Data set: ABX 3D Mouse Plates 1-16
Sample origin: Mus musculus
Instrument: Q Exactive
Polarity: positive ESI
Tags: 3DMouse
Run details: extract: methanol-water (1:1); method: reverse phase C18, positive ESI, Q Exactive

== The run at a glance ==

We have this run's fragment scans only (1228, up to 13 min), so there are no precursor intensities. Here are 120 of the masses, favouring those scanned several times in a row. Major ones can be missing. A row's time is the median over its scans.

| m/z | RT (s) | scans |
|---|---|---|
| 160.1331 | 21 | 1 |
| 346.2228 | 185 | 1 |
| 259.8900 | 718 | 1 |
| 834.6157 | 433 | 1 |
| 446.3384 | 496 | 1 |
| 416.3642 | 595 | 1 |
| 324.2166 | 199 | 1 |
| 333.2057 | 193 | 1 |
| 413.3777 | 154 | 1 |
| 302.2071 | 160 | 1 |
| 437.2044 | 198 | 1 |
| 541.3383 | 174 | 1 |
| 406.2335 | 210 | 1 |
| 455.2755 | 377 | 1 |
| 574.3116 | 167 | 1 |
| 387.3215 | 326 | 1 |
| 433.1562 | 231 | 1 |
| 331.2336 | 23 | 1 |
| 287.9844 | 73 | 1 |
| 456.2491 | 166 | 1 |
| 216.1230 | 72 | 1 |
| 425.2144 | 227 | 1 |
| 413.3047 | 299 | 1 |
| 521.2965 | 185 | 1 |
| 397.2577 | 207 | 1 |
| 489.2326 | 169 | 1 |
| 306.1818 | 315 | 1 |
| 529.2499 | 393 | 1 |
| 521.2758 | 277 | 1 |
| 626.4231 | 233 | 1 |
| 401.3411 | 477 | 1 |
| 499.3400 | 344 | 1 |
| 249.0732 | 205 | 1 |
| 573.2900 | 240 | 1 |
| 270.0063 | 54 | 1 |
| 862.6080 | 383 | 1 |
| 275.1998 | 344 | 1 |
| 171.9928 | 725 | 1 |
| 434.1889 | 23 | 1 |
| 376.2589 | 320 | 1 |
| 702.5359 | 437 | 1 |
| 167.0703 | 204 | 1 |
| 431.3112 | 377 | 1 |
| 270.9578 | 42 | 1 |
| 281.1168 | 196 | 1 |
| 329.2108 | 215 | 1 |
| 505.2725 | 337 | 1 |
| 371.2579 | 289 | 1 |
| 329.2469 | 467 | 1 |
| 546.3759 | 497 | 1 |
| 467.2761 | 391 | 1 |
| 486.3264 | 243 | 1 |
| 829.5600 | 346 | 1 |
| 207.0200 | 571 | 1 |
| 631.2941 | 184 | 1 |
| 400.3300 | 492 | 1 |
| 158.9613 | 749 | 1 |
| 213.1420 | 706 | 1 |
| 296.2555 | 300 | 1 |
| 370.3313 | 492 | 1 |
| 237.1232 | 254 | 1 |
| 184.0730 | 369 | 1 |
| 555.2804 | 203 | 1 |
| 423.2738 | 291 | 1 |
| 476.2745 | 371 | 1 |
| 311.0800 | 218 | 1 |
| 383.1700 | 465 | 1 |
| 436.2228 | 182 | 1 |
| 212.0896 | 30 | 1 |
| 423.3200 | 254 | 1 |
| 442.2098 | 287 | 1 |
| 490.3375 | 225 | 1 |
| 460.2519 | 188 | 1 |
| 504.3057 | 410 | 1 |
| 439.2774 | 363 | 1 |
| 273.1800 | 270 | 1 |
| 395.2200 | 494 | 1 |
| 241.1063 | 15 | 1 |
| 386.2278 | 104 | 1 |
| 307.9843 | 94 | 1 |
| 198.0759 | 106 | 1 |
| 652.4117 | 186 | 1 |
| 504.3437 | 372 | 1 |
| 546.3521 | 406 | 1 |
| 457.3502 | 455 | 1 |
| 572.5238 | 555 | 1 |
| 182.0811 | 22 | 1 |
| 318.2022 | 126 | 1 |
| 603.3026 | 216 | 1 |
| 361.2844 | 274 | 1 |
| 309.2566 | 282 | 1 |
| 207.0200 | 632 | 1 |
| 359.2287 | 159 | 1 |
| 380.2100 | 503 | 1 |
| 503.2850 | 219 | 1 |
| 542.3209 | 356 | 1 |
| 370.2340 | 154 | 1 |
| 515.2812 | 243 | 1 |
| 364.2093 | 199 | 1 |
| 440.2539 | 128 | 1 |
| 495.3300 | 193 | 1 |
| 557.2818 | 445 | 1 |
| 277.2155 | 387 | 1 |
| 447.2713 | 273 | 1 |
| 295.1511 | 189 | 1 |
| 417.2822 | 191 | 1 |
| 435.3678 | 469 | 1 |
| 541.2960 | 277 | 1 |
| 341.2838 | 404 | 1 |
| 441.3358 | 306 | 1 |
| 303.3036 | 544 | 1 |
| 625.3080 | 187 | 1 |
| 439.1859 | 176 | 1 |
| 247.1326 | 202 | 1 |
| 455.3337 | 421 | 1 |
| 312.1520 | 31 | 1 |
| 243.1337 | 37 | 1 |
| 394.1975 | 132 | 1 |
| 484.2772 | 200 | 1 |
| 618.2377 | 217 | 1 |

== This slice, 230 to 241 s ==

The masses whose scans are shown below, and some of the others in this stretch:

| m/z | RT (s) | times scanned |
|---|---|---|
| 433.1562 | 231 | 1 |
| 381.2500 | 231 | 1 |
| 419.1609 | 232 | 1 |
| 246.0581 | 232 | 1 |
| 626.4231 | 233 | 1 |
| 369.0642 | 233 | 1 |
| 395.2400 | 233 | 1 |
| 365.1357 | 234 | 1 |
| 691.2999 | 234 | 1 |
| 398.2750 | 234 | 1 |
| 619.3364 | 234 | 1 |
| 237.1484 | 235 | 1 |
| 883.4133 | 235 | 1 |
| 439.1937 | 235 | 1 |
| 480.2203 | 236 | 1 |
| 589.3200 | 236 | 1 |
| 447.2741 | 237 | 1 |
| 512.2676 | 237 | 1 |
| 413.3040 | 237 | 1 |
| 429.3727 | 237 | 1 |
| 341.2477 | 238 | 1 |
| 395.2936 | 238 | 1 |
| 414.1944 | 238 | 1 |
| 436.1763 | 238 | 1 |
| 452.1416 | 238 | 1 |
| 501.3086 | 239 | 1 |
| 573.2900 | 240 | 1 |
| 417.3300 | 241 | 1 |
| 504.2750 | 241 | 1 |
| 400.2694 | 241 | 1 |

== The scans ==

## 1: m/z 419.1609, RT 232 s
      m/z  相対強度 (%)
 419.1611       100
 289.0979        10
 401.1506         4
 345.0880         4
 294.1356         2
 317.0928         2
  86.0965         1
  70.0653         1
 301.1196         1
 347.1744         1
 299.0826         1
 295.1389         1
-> Likely formula C19H28N2O5S ([M+Na]+, ion C19H28N2NaO5S+). (p = 0.94).
Structure candidates for C19H28N2O5S [M+Na]+, most likely first:
- CC(C)(CO)C(O)C(=O)NCCC(=O)NCCSC(=O)Cc1ccccc1 (in silico): 21%
- none of these: 79%
Annotated peaks:
- m/z 419.1611 C19H28N2NaO5S+ precursor
- m/z 401.1506 C19H26N2NaO4S+ (H2O lost)
- m/z 345.0880 C15H18N2NaO4S+ (C4H10O lost)
- m/z 317.0928 C14H18N2NaO3S+
- m/z 299.0826 C14H16N2NaO2S+
- m/z 294.1356 C12H24NO5S+
- m/z 289.0979 C13H18N2NaO2S+
- m/z 86.0965 C5H12N+
- m/z 70.0653 C4H8N+

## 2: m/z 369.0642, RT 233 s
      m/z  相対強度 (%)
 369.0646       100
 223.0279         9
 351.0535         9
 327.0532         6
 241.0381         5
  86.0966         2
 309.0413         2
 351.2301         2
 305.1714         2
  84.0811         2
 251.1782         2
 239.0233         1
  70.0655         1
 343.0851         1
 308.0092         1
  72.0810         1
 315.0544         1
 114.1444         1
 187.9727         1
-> Losses from the precursor: H2O to 351.0535, C2H2O to 327.0532. By mass alone: 86.0966 C5H12N+, 84.0811 C5H10N+, 72.0810 C4H10N+, 70.0655 C4H8N+.

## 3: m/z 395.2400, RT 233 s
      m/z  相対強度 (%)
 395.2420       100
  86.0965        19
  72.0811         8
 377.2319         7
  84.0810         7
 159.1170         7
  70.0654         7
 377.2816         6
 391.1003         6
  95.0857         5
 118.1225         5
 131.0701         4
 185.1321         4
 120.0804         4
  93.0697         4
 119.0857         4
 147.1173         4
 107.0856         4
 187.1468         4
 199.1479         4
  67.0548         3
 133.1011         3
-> By mass alone: 159.1170 C12H15+, 147.1173 C11H15+, 133.1011 C10H13+, 120.0804 C8H10N+, 119.0857 C9H11+, 118.1225 C6H16NO+, 107.0856 C8H11+, 95.0857 C7H11+, 93.0697 C7H9+, 86.0965 C5H12N+, 84.0810 C5H10N+, 72.0811 C4H10N+, 70.0654 C4H8N+, 67.0548 C5H7+.

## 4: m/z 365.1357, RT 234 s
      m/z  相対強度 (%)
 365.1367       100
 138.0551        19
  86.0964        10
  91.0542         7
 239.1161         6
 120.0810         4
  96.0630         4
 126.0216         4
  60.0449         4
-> By mass alone: 138.0551 C7H8NO2+, 120.0810 C8H10N+, 91.0542 C7H7+, 86.0964 C5H12N+, 60.0449 C2H6NO+. Formula candidates: C17H21N2O7+ 0.09.

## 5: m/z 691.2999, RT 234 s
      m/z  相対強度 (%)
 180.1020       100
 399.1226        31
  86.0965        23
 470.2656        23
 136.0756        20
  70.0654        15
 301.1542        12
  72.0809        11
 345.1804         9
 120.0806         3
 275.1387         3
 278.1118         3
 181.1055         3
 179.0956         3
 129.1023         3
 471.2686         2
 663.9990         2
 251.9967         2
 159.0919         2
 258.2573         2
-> By mass alone: 86.0965 C5H12N+, 72.0809 C4H10N+, 70.0654 C4H8N+.

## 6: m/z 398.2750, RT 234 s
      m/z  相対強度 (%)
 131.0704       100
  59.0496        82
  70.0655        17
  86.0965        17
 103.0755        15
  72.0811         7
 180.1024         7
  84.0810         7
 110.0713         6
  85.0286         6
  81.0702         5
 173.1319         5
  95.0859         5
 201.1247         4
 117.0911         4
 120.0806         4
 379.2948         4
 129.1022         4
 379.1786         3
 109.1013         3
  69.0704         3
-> Likely formula C18H36O8 ([M+NH4]+, ion C18H40NO8+). (p = 0.85). Class: Organooxygen compounds. A better scan would help confirm this.
Structure candidates for C18H36O8 [M+NH4]+, most likely first:
- CC(O)COC(C)COC(C)COC(C)COC(C)COC(C)C(=O)O (in silico): 16%
- CC(O)COC(C)COC(C)COC(C)C(=O)OC(C)COC(C)CO: 3%
- none of these: 81%
Annotated peaks:
- m/z 180.1024 C10H14NO2+
- m/z 173.1319 C13H17+
- m/z 131.0704 C6H11O3+
- m/z 103.0755 C5H11O2+
- m/z 95.0859 C7H11+
- m/z 85.0286 C4H5O2+
- m/z 81.0702 C6H9+
- m/z 59.0496 C3H7O+

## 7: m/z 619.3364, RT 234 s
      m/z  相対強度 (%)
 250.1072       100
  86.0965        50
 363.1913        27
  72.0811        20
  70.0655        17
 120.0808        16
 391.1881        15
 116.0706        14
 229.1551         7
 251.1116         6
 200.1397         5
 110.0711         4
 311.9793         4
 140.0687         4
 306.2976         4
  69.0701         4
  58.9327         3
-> By mass alone: 120.0808 C8H10N+, 116.0706 C5H10NO2+, 86.0965 C5H12N+, 72.0811 C4H10N+, 70.0655 C4H8N+.

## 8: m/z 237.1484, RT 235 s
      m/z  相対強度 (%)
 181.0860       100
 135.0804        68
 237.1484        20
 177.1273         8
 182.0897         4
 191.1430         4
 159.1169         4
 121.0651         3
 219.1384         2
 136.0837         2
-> Composition C14H21O3+; not identified further. (p = 1.00).
Annotated peaks:
- m/z 237.1484 C14H21O3+ precursor
- m/z 191.1430 C13H19O+ (CH2O2 lost)
- m/z 181.0860 C10H13O3+ (C4H8 lost)
- m/z 177.1273 C12H17O+ (C2H4O2 lost)
- m/z 135.0804 C9H11O+

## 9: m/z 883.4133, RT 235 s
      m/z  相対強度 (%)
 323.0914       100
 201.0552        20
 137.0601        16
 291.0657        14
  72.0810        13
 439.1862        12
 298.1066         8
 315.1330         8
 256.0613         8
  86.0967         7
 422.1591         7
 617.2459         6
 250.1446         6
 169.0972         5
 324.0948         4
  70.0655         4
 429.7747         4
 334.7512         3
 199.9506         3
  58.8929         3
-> By mass alone: 86.0967 C5H12N+, 72.0810 C4H10N+.

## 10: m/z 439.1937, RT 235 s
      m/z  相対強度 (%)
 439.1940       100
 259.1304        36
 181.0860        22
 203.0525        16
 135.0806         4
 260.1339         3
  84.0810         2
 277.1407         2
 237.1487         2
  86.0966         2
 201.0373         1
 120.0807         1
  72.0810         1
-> Best ion formula, uncertain: C20H32NaO9+. (p = 0.68).
Annotated peaks:
- m/z 439.1940 C20H32NaO9+ precursor
- m/z 277.1407 C14H22NaO4+
- m/z 259.1304 C14H20NaO3+
- m/z 237.1487 C14H21O3+
- m/z 203.0525 C6H12NaO6+
- m/z 201.0373 C6H10NaO6+
- m/z 181.0860 C10H13O3+
- m/z 135.0806 C9H11O+

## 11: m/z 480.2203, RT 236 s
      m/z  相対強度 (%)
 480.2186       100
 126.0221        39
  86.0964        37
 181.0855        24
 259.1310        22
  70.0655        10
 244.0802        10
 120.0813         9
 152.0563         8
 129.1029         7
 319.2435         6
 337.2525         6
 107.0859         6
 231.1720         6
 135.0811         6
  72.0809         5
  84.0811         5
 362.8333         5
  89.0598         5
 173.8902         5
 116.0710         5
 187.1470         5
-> By mass alone: 135.0811 C9H11O+, 129.1029 C6H13N2O+, 120.0813 C8H10N+, 116.0710 C5H10NO2+, 107.0859 C8H11+, 89.0598 C4H9O2+, 86.0964 C5H12N+, 84.0811 C5H10N+, 72.0809 C4H10N+, 70.0655 C4H8N+.

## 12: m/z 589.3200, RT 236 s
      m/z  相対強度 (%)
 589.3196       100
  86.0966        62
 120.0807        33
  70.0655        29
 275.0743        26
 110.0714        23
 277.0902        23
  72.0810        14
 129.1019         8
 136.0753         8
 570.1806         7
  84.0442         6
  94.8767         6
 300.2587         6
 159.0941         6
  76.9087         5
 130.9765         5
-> By mass alone: 120.0807 C8H10N+, 86.0966 C5H12N+, 84.0442 C4H6NO+, 72.0810 C4H10N+, 70.0655 C4H8N+.

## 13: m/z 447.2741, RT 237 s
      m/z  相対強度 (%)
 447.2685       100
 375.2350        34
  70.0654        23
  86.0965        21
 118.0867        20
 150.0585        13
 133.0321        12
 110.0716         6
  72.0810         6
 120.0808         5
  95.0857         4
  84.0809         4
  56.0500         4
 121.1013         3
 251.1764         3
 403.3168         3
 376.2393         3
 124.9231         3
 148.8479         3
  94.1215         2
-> By mass alone: 121.1013 C9H13+, 120.0808 C8H10N+, 118.0867 C5H12NO2+, 95.0857 C7H11+, 86.0965 C5H12N+, 84.0809 C5H10N+, 72.0810 C4H10N+, 70.0654 C4H8N+, 56.0500 C3H6N+.

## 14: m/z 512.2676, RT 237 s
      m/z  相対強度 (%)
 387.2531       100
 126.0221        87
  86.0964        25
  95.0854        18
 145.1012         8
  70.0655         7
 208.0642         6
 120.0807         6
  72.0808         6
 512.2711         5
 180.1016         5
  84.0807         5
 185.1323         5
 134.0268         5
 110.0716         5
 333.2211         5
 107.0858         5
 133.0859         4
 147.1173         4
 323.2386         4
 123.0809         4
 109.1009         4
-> Likely formula C26H41NO7S ([M+H]+, ion C26H42NO7S+). (p = 0.87). Class: Steroids and steroid derivatives.
Annotated peaks:
- m/z 512.2711 C26H42NO7S+ precursor
- m/z 387.2531 C24H35O4+
- m/z 333.2211 C24H29O+
- m/z 323.2386 C23H31O+
- m/z 208.0642 C7H14NO4S+
- m/z 185.1323 C14H17+
- m/z 180.1016 C10H14NO2+
- m/z 147.1173 C11H15+
- m/z 145.1012 C11H13+
- m/z 134.0268 C4H8NO2S+
- m/z 126.0221 C2H8NO3S+
- m/z 123.0809 C8H11O+
- m/z 120.0807 C8H10N+
- m/z 109.1009 C8H13+
- m/z 107.0858 C8H11+
- m/z 95.0854 C7H11+
- m/z 86.0964 C5H12N+
- m/z 84.0807 C5H10N+
- m/z 72.0808 C4H10N+
- m/z 70.0655 C4H8N+

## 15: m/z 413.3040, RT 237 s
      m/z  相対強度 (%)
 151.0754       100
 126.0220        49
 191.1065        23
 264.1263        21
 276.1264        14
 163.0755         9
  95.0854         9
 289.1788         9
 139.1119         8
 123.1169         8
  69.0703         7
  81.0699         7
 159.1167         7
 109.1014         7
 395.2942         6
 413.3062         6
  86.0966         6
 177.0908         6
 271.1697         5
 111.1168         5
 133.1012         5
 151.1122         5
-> Composition C27H41O3+; not identified further. A better scan would help confirm this. (p = 0.93).
Annotated peaks:
- m/z 413.3062 C27H41O3+ precursor
- m/z 395.2942 C27H39O2+ (H2O lost)
- m/z 289.1788 C18H25O3+
- m/z 271.1697 C18H23O2+
- m/z 191.1065 C12H15O2+
- m/z 177.0908 C11H13O2+
- m/z 163.0755 C10H11O2+
- m/z 159.1167 C12H15+
- m/z 151.1122 C10H15O+
- m/z 151.0754 C9H11O2+
- m/z 139.1119 C9H15O+
- m/z 133.1012 C10H13+
- m/z 123.1169 C9H15+
- m/z 111.1168 C8H15+
- m/z 109.1014 C8H13+
- m/z 95.0854 C7H11+
- m/z 81.0699 C6H9+
- m/z 69.0703 C5H9+

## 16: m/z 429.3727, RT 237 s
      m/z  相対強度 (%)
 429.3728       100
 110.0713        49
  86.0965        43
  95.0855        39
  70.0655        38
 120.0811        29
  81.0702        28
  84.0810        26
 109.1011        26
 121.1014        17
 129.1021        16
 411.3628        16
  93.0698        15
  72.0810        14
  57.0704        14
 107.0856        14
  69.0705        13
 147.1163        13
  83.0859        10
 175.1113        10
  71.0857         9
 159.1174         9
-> Losses from the precursor: H2O to 411.3628. By mass alone: 159.1174 C12H15+, 147.1163 C11H15+, 121.1014 C9H13+, 120.0811 C8H10N+, 110.0713 C5H8N3+, 109.1011 C8H13+, 107.0856 C8H11+, 95.0855 C7H11+, 93.0698 C7H9+, 86.0965 C5H12N+, 84.0810 C5H10N+, 83.0859 C6H11+, 81.0702 C6H9+, 72.0810 C4H10N+, 71.0857 C5H11+, 70.0655 C4H8N+, 69.0705 C5H9+, 57.0704 C4H9+.

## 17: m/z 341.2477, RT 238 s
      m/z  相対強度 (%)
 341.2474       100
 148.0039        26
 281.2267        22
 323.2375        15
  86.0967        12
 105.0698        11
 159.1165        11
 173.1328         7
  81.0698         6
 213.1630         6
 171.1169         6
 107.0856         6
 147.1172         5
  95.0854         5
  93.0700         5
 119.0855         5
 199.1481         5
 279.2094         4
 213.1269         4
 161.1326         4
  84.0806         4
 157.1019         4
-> Losses from the precursor: H2O to 323.2375, C2H4O2 to 281.2267. By mass alone: 173.1328 C13H17+, 171.1169 C13H15+, 161.1326 C12H17+, 159.1165 C12H15+, 157.1019 C12H13+, 147.1172 C11H15+, 119.0855 C9H11+, 107.0856 C8H11+, 105.0698 C8H9+, 95.0854 C7H11+, 93.0700 C7H9+, 86.0967 C5H12N+, 84.0806 C5H10N+, 81.0698 C6H9+.

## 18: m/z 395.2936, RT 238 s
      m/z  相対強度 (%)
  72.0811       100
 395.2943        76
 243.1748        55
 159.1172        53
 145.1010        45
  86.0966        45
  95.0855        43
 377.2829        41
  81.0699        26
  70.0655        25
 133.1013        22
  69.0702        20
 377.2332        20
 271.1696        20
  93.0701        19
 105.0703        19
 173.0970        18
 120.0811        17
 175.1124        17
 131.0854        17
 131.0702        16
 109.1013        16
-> Losses from the precursor: H2O to 377.2829. By mass alone: 159.1172 C12H15+, 145.1010 C11H13+, 133.1013 C10H13+, 131.0854 C10H11+, 120.0811 C8H10N+, 109.1013 C8H13+, 105.0703 C8H9+, 95.0855 C7H11+, 93.0701 C7H9+, 86.0966 C5H12N+, 81.0699 C6H9+, 72.0811 C4H10N+, 70.0655 C4H8N+, 69.0702 C5H9+.

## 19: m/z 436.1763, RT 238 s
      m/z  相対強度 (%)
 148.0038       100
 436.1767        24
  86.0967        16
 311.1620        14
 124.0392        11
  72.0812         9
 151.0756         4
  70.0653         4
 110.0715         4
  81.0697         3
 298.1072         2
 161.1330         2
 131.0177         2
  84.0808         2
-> Likely formula C20H31NO6S ([M+Na]+, ion C20H31NNaO6S+). Another ion of the same compound would help confirm this. (p = 0.92).
Annotated peaks:
- m/z 436.1767 C20H31NNaO6S+ precursor
- m/z 311.1620 C18H24NaO3+
- m/z 151.0756 C9H11O2+
- m/z 124.0392 C6H6NO2+
- m/z 86.0967 C5H12N+
- m/z 72.0812 C4H10N+
- m/z 70.0653 C4H8N+

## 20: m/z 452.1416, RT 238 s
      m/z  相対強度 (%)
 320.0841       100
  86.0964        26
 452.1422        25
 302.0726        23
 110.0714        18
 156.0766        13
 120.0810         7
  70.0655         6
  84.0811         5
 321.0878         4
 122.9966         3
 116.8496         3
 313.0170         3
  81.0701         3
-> By mass alone: 156.0766 C6H10N3O2+, 120.0810 C8H10N+, 86.0964 C5H12N+, 84.0811 C5H10N+, 70.0655 C4H8N+. Formula candidates: C18H22N5O9+ 0.09.

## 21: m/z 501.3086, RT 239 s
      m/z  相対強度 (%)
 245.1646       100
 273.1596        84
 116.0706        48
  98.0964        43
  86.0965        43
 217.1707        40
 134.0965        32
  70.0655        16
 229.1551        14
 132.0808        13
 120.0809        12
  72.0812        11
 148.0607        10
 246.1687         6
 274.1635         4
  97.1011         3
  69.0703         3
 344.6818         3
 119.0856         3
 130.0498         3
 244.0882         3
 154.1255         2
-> By mass alone: 134.0965 C9H12N+, 132.0808 C9H10N+, 120.0809 C8H10N+, 116.0706 C5H10NO2+, 98.0964 C6H12N+, 86.0965 C5H12N+, 72.0812 C4H10N+, 70.0655 C4H8N+.

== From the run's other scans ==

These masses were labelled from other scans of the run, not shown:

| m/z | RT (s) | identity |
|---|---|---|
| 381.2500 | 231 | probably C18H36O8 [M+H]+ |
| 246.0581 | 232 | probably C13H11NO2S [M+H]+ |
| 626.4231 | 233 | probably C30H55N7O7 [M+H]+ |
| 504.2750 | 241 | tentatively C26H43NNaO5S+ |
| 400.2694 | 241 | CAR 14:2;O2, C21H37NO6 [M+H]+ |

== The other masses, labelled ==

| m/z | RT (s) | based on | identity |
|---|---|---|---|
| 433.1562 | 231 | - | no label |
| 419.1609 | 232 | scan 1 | probably C19H28N2O5S [M+Na]+ |
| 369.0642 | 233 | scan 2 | no label |
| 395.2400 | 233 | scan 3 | no label |
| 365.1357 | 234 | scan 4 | no label |
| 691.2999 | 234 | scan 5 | no label |
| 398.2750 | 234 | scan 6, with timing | probably [M+NH4]+ of the molecule that gives 381.2500 (C18H36O8) |
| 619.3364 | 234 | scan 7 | no label |
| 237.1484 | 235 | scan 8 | C14H21O3+ |
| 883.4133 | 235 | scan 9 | no label |
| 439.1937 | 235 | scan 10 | tentatively C20H32NaO9+ |
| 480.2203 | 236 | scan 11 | no label |
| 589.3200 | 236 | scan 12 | no label |
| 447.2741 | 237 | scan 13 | no label |
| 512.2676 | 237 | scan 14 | probably C26H41NO7S [M+H]+ |
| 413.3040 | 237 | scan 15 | probably C27H41O3+ |
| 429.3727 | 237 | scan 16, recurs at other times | no label (perhaps background, or a peak's tail) |
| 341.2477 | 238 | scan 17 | no label |
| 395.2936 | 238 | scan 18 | no label |
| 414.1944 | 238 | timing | probably [M+H]+ of the molecule that gives 436.1763 (C20H31NO6S) |
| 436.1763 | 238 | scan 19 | probably C20H31NO6S [M+Na]+ |
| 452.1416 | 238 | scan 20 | no label |
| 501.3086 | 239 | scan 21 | no label |
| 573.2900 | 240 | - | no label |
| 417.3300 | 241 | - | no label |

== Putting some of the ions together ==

- At 231 s, 2 masses probably come from one molecule, C18H36O8: 381.2500 [M+H]+ and 398.2750 [M+NH4]+.
- At 238 s, 2 masses probably come from one molecule, C20H31NO6S: 436.1763 [M+Na]+ and 414.1944 [M+H]+.